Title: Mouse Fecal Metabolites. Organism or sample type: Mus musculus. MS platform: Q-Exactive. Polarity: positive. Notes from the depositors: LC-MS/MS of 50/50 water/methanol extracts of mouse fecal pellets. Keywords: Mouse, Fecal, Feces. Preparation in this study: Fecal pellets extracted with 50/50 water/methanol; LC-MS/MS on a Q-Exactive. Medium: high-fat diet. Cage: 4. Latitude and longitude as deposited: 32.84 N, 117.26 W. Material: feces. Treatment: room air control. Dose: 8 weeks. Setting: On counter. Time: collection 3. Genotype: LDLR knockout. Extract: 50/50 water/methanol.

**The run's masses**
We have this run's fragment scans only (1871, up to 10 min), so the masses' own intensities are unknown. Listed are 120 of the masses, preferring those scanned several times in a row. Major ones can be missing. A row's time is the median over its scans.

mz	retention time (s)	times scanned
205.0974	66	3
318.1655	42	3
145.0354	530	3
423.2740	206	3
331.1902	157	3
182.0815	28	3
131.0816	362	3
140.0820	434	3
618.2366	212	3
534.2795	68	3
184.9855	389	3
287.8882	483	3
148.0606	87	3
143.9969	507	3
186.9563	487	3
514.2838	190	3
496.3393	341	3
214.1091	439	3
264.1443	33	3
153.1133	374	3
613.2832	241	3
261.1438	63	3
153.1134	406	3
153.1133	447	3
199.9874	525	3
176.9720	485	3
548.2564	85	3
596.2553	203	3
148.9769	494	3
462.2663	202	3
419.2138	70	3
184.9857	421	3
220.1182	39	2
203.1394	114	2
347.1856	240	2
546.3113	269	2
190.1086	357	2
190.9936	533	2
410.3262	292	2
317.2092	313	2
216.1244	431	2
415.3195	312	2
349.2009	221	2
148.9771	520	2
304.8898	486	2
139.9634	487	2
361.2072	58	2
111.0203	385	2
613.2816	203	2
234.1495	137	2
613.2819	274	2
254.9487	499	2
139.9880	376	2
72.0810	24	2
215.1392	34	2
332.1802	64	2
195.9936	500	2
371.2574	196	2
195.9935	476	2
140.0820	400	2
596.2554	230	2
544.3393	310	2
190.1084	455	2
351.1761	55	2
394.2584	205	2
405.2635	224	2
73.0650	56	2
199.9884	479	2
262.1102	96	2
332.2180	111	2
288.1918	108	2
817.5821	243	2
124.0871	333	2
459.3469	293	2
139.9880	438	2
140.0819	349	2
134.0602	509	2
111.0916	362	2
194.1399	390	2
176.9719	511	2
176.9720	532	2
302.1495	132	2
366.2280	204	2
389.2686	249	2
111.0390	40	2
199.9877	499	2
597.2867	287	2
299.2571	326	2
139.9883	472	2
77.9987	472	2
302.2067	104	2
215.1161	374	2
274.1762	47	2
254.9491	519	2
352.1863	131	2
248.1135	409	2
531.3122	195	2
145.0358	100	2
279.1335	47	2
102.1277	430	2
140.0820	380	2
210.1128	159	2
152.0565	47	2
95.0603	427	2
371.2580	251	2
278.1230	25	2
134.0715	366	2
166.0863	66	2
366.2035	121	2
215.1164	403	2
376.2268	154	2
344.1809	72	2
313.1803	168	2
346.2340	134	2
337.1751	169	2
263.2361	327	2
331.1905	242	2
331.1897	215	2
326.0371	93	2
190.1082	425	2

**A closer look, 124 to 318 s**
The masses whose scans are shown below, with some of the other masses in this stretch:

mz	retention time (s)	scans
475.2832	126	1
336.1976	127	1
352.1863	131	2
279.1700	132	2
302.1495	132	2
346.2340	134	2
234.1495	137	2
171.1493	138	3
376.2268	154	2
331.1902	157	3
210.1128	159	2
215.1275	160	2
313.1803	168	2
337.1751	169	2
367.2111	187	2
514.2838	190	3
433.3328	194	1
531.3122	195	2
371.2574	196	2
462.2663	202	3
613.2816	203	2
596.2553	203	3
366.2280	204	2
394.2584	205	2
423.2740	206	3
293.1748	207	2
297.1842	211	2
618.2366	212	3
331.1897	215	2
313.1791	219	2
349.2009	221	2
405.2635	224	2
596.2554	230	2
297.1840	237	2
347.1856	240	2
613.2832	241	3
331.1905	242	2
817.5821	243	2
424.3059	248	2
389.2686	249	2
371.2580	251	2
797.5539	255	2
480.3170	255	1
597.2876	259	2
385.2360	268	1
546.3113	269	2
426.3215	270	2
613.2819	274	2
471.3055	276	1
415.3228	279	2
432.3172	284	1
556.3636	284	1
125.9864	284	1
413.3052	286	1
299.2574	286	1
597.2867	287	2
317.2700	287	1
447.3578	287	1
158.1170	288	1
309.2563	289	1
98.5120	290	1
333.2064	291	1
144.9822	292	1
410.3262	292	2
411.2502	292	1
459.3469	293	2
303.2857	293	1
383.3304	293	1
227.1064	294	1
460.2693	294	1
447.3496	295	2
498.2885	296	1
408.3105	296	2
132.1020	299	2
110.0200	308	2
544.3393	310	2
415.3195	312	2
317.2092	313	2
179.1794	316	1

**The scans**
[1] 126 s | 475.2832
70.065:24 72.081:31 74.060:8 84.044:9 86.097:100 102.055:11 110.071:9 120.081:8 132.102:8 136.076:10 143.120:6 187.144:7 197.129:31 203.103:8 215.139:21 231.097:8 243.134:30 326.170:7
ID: Low-mass fragments fit 120.081 C8H10N+, 102.055 C4H8NO2+, 86.097 C5H12N+, 84.044 C4H6NO+, 74.060 C3H8NO+, 72.081 C4H10N+, 70.065 C4H8N+. Often a marker: 86.097 (leucine or isoleucine immonium), 70.065 (proline immonium); isomers are possible. Candidate ion formulas, none certain: C23H43N2O6S+, score 0.12. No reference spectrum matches.

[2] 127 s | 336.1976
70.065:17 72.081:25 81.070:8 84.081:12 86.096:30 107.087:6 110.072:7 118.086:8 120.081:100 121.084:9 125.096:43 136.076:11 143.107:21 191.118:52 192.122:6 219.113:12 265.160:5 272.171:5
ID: Low-mass fragments fit 143.107 C8H15O2+, 120.081 C8H10N+, 118.086 C5H12NO2+, 86.096 C5H12N+, 84.081 C5H10N+, 81.070 C6H9+, 72.081 C4H10N+, 70.065 C4H8N+. Often a marker: 120.081 (phenylalanine immonium), 86.096 (leucine or isoleucine immonium), 70.065 (proline immonium); isomers are possible. No confident formula. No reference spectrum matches.

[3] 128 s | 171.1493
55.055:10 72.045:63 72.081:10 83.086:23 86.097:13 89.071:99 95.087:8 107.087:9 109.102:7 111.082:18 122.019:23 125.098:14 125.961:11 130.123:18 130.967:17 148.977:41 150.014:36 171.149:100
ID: Tentatively 3-Cyclohexyl-1,1-dimethylurea, CN(C)C(=O)NC1CCCCC1 (C9H18N2O, [M+H]+).
Possible structures for C9H18N2O [M+H]+ (probability):
3-Cyclohexyl-1,1-dimethylurea, CN(C)C(=O)NC1CCCCC1 (0.60)
not listed (0.40)
Assigned peaks:
171.149: C9H19N2O+ (precursor)
130.123: C7H16NO+ (C2H3N lost)
89.071: C3H9N2O+ (C6H10 lost)
86.097: C5H12N+ (C4H7NO lost)
83.086: C6H11+ (C3H8N2O lost)
72.081: C4H10N+ (C5H9NO lost)
72.045: C3H6NO+ (C6H13N lost)
55.055: C4H7+

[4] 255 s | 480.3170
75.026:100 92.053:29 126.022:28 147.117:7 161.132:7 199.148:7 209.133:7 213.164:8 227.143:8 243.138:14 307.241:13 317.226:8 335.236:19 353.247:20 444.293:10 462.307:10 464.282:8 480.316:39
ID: Ion C27H46NO4S+, likely [M+H]+ of C27H45NO4S; structure open. Likely class: Steroids and steroid derivatives.
Possible structures for C27H45NO4S [M+H]+ (probability):
CSCCNC(=O)CCC(C)C1CCC2C3C(O)CC4CC(O)CCC4(C)C3CC(=O)C12C (in silico) (0.14)
not listed (0.86)
Assigned peaks:
480.316: C27H46NO4S+ (precursor)
464.282: C26H42NO4S+ (CH4 lost)
444.293: C27H42NO2S+ (2 H2O lost)
353.247: C24H33O2+
335.236: C24H31O+
317.226: C24H29+
243.138: C16H19O2+
227.143: C16H19O+
213.164: C16H21+
209.133: C16H17+
199.148: C15H19+
161.132: C12H17+
147.117: C11H15+
126.022: C2H8NO3S+
92.053: C3H10NS+
75.026: C3H7S+

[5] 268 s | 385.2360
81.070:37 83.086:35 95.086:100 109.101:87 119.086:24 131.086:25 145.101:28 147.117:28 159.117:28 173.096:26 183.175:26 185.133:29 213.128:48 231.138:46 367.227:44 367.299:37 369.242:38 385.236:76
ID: The ion is C24H33O4+.
Assigned peaks:
385.236: C24H33O4+ (precursor)
367.227: C24H31O3+ (H2O lost)
231.138: C15H19O2+
213.128: C15H17O+
185.133: C14H17+
183.175: C12H23O+
173.096: C12H13O+
159.117: C12H15+
147.117: C11H15+
145.101: C11H13+
131.086: C10H11+
119.086: C9H11+
109.101: C8H13+
95.086: C7H11+
83.086: C6H11+
81.070: C6H9+

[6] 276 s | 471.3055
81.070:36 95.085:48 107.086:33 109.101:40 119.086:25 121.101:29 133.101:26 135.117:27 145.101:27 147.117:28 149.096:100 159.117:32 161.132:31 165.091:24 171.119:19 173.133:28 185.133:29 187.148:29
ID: Ion formula probably C27H44NaO5+. This ion alone may not settle the call.
Assigned peaks:
187.148: C14H19+
185.133: C14H17+
173.133: C13H17+
165.091: C10H13O2+
161.132: C12H17+
159.117: C12H15+
149.096: C10H13O+
147.117: C11H15+
145.101: C11H13+
135.117: C10H15+
133.101: C10H13+
121.101: C9H13+
119.086: C9H11+
109.101: C8H13+
107.086: C8H11+
95.085: C7H11+
81.070: C6H9+

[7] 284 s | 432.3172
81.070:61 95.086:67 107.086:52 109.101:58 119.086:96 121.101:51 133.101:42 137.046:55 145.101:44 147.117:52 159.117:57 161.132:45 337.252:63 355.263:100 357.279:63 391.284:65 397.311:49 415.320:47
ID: Ion formula probably C27H43O4+. What was isolated is the M+1 isotope of that ion.

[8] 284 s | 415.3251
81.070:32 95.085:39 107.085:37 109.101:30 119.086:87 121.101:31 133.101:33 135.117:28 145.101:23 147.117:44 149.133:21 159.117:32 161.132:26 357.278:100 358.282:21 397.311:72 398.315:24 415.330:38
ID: Low-mass fragments fit 161.132 C12H17+, 159.117 C12H15+, 149.133 C11H17+, 147.117 C11H15+, 145.101 C11H13+, 135.117 C10H15+, 133.101 C10H13+, 121.101 C9H13+, 119.086 C9H11+, 109.101 C8H13+, 107.085 C8H11+, 95.085 C7H11+, 81.070 C6H9+. No confident formula. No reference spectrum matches.

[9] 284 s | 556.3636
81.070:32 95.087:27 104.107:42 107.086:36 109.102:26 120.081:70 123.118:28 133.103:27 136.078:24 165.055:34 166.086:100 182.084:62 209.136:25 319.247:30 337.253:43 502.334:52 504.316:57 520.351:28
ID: Ion C33H50NO6+, likely [M+H]+ of C33H49NO6; structure open. Likely class: Steroids and steroid derivatives.
Possible structures for C33H49NO6 [M+H]+ (probability):
Phe-CA, CC(CCC(=O)NC(Cc1ccccc1)C(=O)O)C1CCC2C3C(O)CC4CC(O)CCC4(C)C3CC(O)C12C (0.26)
Tyr-HDCA, CC(CCC(=O)NC(Cc1ccc(O)cc1)C(=O)O)C1CCC2C3CC(O)C4CC(O)CCC4(C)C3CCC12C (in silico) (0.12)
not listed (0.62)
Assigned peaks:
502.334: C33H44NO3+ (3 H2O lost)
337.253: C24H33O+
319.247: C17H35O5+
166.086: C9H12NO2+
165.055: C9H9O3+
120.081: C8H10N+
109.102: C8H13+
107.086: C8H11+
104.107: C5H14NO+
95.087: C7H11+
81.070: C6H9+

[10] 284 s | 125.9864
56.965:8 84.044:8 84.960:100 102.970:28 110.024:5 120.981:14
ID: Probably not a sample metabolite as such: calcium adduct ion, CaC3H4NO2+.

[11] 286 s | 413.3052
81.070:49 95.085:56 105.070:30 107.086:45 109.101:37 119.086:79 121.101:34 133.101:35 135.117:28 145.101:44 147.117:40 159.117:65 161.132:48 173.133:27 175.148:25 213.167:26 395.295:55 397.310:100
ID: The ion is C27H41O3+. Likely class: Steroids and steroid derivatives.
Assigned peaks:
395.295: C27H39O2+ (H2O lost)
175.148: C13H19+
173.133: C13H17+
161.132: C12H17+
159.117: C12H15+
147.117: C11H15+
145.101: C11H13+
135.117: C10H15+
133.101: C10H13+
121.101: C9H13+
119.086: C9H11+
109.101: C8H13+
107.086: C8H11+
105.070: C8H9+
95.085: C7H11+
81.070: C6H9+

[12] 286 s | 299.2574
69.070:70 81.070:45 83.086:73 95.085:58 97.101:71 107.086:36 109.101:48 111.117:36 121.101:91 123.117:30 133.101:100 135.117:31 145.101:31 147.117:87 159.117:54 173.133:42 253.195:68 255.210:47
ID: Ion C18H35O3+, likely [M+H]+ of C18H34O3; structure open.
Assigned peaks:
159.117: C12H15+
147.117: C11H15+
145.101: C11H13+
135.117: C10H15+
133.101: C10H13+
123.117: C9H15+
121.101: C9H13+
111.117: C8H15+
109.101: C8H13+
107.086: C8H11+
97.101: C7H13+
95.085: C7H11+
83.086: C6H11+
81.070: C6H9+
69.070: C5H9+

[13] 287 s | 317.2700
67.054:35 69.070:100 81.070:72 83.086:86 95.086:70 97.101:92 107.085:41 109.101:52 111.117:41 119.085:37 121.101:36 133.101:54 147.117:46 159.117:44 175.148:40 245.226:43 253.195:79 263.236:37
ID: Tentatively 9,10-Dihydroxystearic acid, CCCCCCCCC(O)C(O)CCCCCCCC(=O)O or a related isomer (C18H36O4, [M+H]+). Likely class: Fatty Acyls.
Possible structures for C18H36O4 [M+H]+ (probability):
9,10-Dihydroxystearic acid, CCCCCCCCC(O)C(O)CCCCCCCC(=O)O (0.11)
9,18-dihydroxyoctadecanoic acid, O=C(O)CCCCCCCC(O)CCCCCCCCCO (0.05)
9,12-dihydroxy stearic acid, CCCCCCC(O)CCC(O)CCCCCCCC(=O)O (0.04)
8,10-dihydroxyoctadecanoic acid, CCCCCCCCC(O)CC(O)CCCCCCC(=O)O (0.04)
not listed (0.76)
Assigned peaks:
263.236: C18H31O+ (3 H2O lost)
245.226: C18H29+
159.117: C12H15+
147.117: C11H15+
133.101: C10H13+
121.101: C9H13+
119.085: C9H11+
111.117: C8H15+
109.101: C8H13+
107.085: C8H11+
97.101: C7H13+
95.086: C7H11+
83.086: C6H11+
81.070: C6H9+
69.070: C5H9+
67.054: C5H7+

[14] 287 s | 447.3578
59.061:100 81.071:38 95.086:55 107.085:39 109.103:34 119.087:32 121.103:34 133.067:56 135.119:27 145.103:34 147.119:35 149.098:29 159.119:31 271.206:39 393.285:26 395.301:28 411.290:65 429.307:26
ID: Low-mass fragments fit 107.085 C8H11+, 95.086 C7H11+, 81.071 C6H9+, 59.061 C2H7N2+. No confident formula. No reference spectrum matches.

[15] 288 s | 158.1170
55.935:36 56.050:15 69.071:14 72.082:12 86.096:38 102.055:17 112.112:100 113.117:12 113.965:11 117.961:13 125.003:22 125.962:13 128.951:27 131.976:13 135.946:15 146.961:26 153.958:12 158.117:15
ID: Ion C8H16NO2+, likely [M+H]+ of C8H15NO2; structure open.

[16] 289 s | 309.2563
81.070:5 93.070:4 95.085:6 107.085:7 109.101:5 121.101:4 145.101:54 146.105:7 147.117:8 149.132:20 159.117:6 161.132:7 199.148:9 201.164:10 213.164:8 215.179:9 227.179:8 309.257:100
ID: Ion formula probably C23H33+. May be an in-source fragment.
Assigned peaks:
309.257: C23H33+ (precursor)
227.179: C17H23+ (C6H10 lost)
215.179: C16H23+ (C7H10 lost)
213.164: C16H21+ (C7H12 lost)
201.164: C15H21+
199.148: C15H19+
161.132: C12H17+
159.117: C12H15+
149.132: C11H17+
147.117: C11H15+
145.101: C11H13+
121.101: C9H13+
109.101: C8H13+
107.085: C8H11+
95.085: C7H11+
93.070: C7H9+
81.070: C6H9+

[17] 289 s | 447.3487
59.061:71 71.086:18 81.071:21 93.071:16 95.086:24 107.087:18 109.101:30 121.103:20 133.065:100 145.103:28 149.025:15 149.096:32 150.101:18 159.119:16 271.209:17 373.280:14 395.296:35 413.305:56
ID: Ion formula probably C28H47O4+. This scan alone may not settle the call.
Possible structures for C28H46O4 [M+H]+ (probability):
C=C(CCC(C)C1CCC2C3CC(=O)C4(O)CC(O)CC(O)C4(C)C3CCC12C)C(C)C (0.23)
C=C1C(=CC=C2CCCC3(C)C2CCC3C(C)COCCCC(C)(C)O)CC(O)CC1O (0.05)
not listed (0.72)
Assigned peaks:
413.305: C27H41O3+
395.296: C27H39O2+
149.096: C10H13O+
133.065: C9H9O+
109.101: C8H13+
95.086: C7H11+
93.071: C7H9+
81.071: C6H9+
71.086: C5H11+

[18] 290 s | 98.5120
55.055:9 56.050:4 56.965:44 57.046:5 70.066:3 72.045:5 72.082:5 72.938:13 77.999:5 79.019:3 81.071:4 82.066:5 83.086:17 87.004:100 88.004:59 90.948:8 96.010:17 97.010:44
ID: No confident formula. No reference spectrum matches.

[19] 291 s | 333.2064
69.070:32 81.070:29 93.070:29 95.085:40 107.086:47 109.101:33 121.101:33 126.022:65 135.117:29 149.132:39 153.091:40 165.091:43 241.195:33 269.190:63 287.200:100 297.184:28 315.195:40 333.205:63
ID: Ion C20H29O4+, likely [M+H]+ of C20H28O4; structure open.
Possible structures for C20H28O4 [M+H]+ (probability):
Marrubiin, CC1CC2OC(=O)C3(C)CCCC(C)(C23)C1(O)CCc1ccoc1 (0.18)
CC(C)(O)c1ccc2c(c1)C(O)CC1C(C)(C(=O)O)CCCC21C (0.06)
pinusolidic acid, C=C1CCC2C(C)(C(=O)O)CCCC2(C)C1CCC1=CCOC1=O (0.05)
Premarrubiin, CC1CC2OC(=O)C3(C)CCCC(C)(C23)C12CCC1(C=COC1)O2 (0.04)
not listed (0.67)
Assigned peaks:
333.205: C20H29O4+ (precursor)
315.195: C20H27O3+ (H2O lost)
297.184: C20H25O2+ (2 H2O lost)
287.200: C19H27O2+ (CH2O2 lost)
269.190: C19H25O+ (CH2O2 + H2O lost)
241.195: C18H25+ (C2H4O4 lost)
165.091: C10H13O2+
153.091: C9H13O2+
149.132: C11H17+
135.117: C10H15+
121.101: C9H13+
109.101: C8H13+
107.086: C8H11+
95.085: C7H11+
93.070: C7H9+
81.070: C6H9+
69.070: C5H9+

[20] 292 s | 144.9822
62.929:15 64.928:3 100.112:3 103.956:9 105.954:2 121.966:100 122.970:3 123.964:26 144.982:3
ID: Likely inorganic or metal-containing ion.

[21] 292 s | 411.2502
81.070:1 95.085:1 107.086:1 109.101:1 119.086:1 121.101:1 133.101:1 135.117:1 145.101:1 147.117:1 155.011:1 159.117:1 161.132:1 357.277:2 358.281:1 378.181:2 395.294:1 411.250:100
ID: Ion C24H36NaO4+, likely [M+Na]+ of C24H36O4; structure open.
Assigned peaks:
411.250: C24H36NaO4+ (precursor)
161.132: C12H17+
159.117: C12H15+
147.117: C11H15+
145.101: C11H13+
135.117: C10H15+
133.101: C10H13+
121.101: C9H13+
119.086: C9H11+
109.101: C8H13+
107.086: C8H11+
95.085: C7H11+
81.070: C6H9+

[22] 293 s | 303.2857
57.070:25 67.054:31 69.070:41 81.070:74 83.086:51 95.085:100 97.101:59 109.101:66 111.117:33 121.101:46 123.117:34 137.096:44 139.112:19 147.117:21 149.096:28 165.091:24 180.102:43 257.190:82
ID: Low-mass fragments fit 97.101 C7H13+, 95.085 C7H11+, 83.086 C6H11+, 81.070 C6H9+, 69.070 C5H9+, 67.054 C5H7+, 57.070 C4H9+. No confident formula. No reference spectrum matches.

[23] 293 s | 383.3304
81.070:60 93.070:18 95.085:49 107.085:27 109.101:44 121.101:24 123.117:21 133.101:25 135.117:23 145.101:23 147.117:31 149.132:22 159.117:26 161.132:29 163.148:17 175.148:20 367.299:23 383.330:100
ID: Neutral formula C27H44O2 ([M+H-H2O]+); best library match 24-oxocholesterol (LMST01010133), SMILES CC(C)C(=O)CCC(C)C1CCC2C3CC=C4CC(O)CCC4(C)C3CCC12C. (Steroids and steroid derivatives).
Assigned peaks:
383.330: C27H43O+ (precursor)
175.148: C13H19+
163.148: C12H19+
161.132: C12H17+
159.117: C12H15+
149.132: C11H17+
147.117: C11H15+
145.101: C11H13+
135.117: C10H15+
133.101: C10H13+
123.117: C9H15+
121.101: C9H13+
109.101: C8H13+
107.085: C8H11+
95.085: C7H11+
93.070: C7H9+
81.070: C6H9+

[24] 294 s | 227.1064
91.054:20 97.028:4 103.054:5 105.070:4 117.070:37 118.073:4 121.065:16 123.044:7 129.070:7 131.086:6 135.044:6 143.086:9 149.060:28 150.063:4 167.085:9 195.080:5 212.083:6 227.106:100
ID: Tentatively Pinosylvin methyl ether, COc1cc(O)cc(C=Cc2ccccc2)c1 (C15H14O2, [M+H]+). Likely class: Stilbenes.
Possible structures for C15H14O2 [M+H]+ (probability):
Pinosylvin methyl ether, COc1cc(O)cc(C=Cc2ccccc2)c1 (0.65)
C=C1C(OC)=CC(=O)C1C=Cc1ccccc1 (0.04)
5-methoxy-2-[(E)-2-phenylethenyl]phenol, COc1ccc(C=Cc2ccccc2)c(O)c1 (0.03)
not listed (0.28)
Assigned peaks:
227.106: C15H15O2+ (precursor)
212.083: C14H12O2+•
195.080: C14H11O+ (CH4O lost)
167.085: C13H11+ (C2H4O2 lost)
149.060: C9H9O2+ (C6H6 lost)
143.086: C11H11+ (C4H4O2 lost)
135.044: C8H7O2+ (C7H8 lost)
131.086: C10H11+ (C5H4O2 lost)
129.070: C10H9+ (C5H6O2 lost)
123.044: C7H7O2+
121.065: C8H9O+
117.070: C9H9+
105.070: C8H9+
103.054: C8H7+
97.028: C5H5O2+
91.054: C7H7+

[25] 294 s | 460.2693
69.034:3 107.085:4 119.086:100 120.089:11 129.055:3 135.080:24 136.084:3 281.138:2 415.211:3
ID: Low-mass fragments fit 119.086 C9H11+. No confident formula. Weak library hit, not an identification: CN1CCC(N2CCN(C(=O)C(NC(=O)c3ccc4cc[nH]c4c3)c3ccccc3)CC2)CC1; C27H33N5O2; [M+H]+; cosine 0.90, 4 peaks.

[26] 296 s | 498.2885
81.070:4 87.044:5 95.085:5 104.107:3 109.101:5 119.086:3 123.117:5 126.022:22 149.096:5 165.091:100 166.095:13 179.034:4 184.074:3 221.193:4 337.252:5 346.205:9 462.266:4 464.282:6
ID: Ion C26H44NO6S+, likely [M+H]+ of C26H43NO6S; structure open. Likely class: Prenol lipids.
Possible structures for C26H43NO6S [M+H]+ (probability):
Cc1c(C)c2c(c(C)c1O)CCC(C)(CCCC(C)CCCC(C)C(=O)NCCS(=O)(=O)O)O2 (in silico) (0.15)
not listed (0.85)
Assigned peaks:
462.266: C26H40NO4S+ (2 H2O lost)
346.205: C17H32NO4S+
337.252: C24H33O+
179.034: C9H7O4+
165.091: C10H13O2+
149.096: C10H13O+
126.022: C2H8NO3S+
123.117: C9H15+
109.101: C8H13+
95.085: C7H11+
87.044: C4H7O2+
81.070: C6H9+

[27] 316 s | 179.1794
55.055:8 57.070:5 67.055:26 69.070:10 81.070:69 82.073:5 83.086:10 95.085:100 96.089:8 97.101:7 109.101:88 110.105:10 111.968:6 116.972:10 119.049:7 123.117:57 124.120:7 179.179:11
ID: The ion is C13H23+.
Assigned peaks:
179.179: C13H23+ (precursor)
123.117: C9H15+ (C4H8 lost)
109.101: C8H13+ (C5H10 lost)
97.101: C7H13+ (C6H10 lost)
95.085: C7H11+ (C6H12 lost)
83.086: C6H11+ (C7H12 lost)
81.070: C6H9+ (C7H14 lost)
69.070: C5H9+
67.055: C5H7+
57.070: C4H9+
55.055: C4H7+

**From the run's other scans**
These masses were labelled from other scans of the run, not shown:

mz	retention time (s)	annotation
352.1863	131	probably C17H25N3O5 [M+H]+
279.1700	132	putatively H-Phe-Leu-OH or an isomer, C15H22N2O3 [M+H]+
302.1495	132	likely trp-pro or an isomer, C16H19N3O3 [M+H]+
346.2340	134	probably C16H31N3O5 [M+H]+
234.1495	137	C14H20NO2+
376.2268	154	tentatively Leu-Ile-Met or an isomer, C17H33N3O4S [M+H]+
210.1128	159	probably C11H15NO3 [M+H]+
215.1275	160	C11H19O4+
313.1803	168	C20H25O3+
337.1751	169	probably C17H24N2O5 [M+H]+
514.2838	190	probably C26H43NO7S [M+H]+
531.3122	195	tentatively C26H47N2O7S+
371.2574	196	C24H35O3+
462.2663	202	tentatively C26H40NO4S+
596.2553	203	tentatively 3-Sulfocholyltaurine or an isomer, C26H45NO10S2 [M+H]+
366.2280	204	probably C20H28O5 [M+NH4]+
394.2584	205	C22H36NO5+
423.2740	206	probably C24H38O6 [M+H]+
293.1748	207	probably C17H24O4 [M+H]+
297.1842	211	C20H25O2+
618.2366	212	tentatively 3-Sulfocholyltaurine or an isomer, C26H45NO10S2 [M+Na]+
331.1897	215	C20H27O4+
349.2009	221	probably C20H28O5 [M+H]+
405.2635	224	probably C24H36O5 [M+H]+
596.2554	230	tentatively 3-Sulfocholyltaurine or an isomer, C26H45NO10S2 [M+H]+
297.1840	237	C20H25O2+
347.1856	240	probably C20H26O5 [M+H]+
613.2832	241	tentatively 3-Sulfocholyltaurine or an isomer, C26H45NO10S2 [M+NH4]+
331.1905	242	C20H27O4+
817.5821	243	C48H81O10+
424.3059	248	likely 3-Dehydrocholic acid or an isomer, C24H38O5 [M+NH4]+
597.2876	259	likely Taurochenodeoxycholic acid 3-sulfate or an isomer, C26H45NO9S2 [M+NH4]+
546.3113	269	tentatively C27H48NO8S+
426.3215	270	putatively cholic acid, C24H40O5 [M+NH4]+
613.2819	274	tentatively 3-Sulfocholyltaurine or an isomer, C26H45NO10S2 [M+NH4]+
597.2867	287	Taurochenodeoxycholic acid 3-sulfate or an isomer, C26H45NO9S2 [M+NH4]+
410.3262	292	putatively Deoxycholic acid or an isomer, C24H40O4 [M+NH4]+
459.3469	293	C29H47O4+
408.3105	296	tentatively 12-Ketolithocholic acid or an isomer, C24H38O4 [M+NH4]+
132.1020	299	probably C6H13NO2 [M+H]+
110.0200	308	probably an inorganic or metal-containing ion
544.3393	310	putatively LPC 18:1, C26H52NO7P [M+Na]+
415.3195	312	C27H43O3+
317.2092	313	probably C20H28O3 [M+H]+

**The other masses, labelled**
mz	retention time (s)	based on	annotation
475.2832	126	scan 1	unknown
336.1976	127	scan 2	unknown
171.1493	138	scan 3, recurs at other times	tentatively 3-Cyclohexyl-1,1-dimethylurea, C9H18N2O [M+H]+ (perhaps background, or a peak's tail)
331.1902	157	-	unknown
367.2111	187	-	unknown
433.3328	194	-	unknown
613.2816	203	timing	probably [M+NH4]+ of the molecule that gives 596.2553 (tentatively 3-Sulfocholyltaurine or an isomer)
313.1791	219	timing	probably [M+H-2H2O]+ of the molecule that gives 349.2009 (C20H28O5)
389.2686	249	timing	probably [M+H-H2O]+ of the molecule that gives 424.3059 (likely 3-Dehydrocholic acid or an isomer)
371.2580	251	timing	probably [M+H-2H2O]+ of the molecule that gives 424.3059 (likely 3-Dehydrocholic acid or an isomer)
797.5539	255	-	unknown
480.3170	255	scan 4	probably C27H45NO4S [M+H]+
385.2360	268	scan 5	C24H33O4+
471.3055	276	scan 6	tentatively C27H44NaO5+
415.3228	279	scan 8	unknown
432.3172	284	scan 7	perhaps an isotope peak of C27H43O4+
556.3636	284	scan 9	probably C33H49NO6 [M+H]+
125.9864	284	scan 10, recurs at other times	probably a calcium adduct ion (perhaps background, or a peak's tail)
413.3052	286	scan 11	C27H41O3+
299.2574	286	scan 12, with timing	probably [M+H-H2O]+ of the molecule that gives 317.2700 (tentatively 9,10-Dihydroxystearic acid or an isomer)
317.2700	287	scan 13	tentatively 9,10-Dihydroxystearic acid or an isomer, C18H36O4 [M+H]+
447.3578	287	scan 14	unknown
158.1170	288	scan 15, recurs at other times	probably C8H15NO2 [M+H]+ (perhaps background, or a peak's tail)
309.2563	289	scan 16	tentatively C23H33+
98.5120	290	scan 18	unknown
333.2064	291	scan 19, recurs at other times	probably C20H28O4 [M+H]+ (perhaps background, or a peak's tail)
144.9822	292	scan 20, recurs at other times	probably an inorganic or metal-containing ion (perhaps background, or a peak's tail)
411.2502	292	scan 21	probably C24H36O4 [M+Na]+
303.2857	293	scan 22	unknown
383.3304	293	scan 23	putatively 24-oxocholesterol (LMST01010133), C27H44O2 [M+H-H2O]+
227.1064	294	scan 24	tentatively Pinosylvin methyl ether, C15H14O2 [M+H]+
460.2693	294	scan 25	unknown
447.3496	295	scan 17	tentatively C28H47O4+
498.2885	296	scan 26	probably C26H43NO6S [M+H]+
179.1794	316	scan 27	C13H23+

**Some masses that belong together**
- At 203 s, 2 masses probably come from one molecule, tentatively 3-Sulfocholyltaurine or an isomer (C26H45NO10S2): 596.2553 [M+H]+ and 613.2816 [M+NH4]+.
- At 221 s, 2 masses probably come from one molecule, C20H28O5: 349.2009 [M+H]+ and 313.1791 [M+H-2H2O]+.
- At 248 s, 3 masses probably come from one molecule, likely 3-Dehydrocholic acid or an isomer (C24H38O5): 424.3059 [M+NH4]+, 389.2686 [M+H-H2O]+ and 371.2580 [M+H-2H2O]+.
- At 287 s, 2 masses probably come from one molecule, tentatively 9,10-Dihydroxystearic acid or an isomer (C18H36O4): 317.2700 [M+H]+ and 299.2574 [M+H-H2O]+.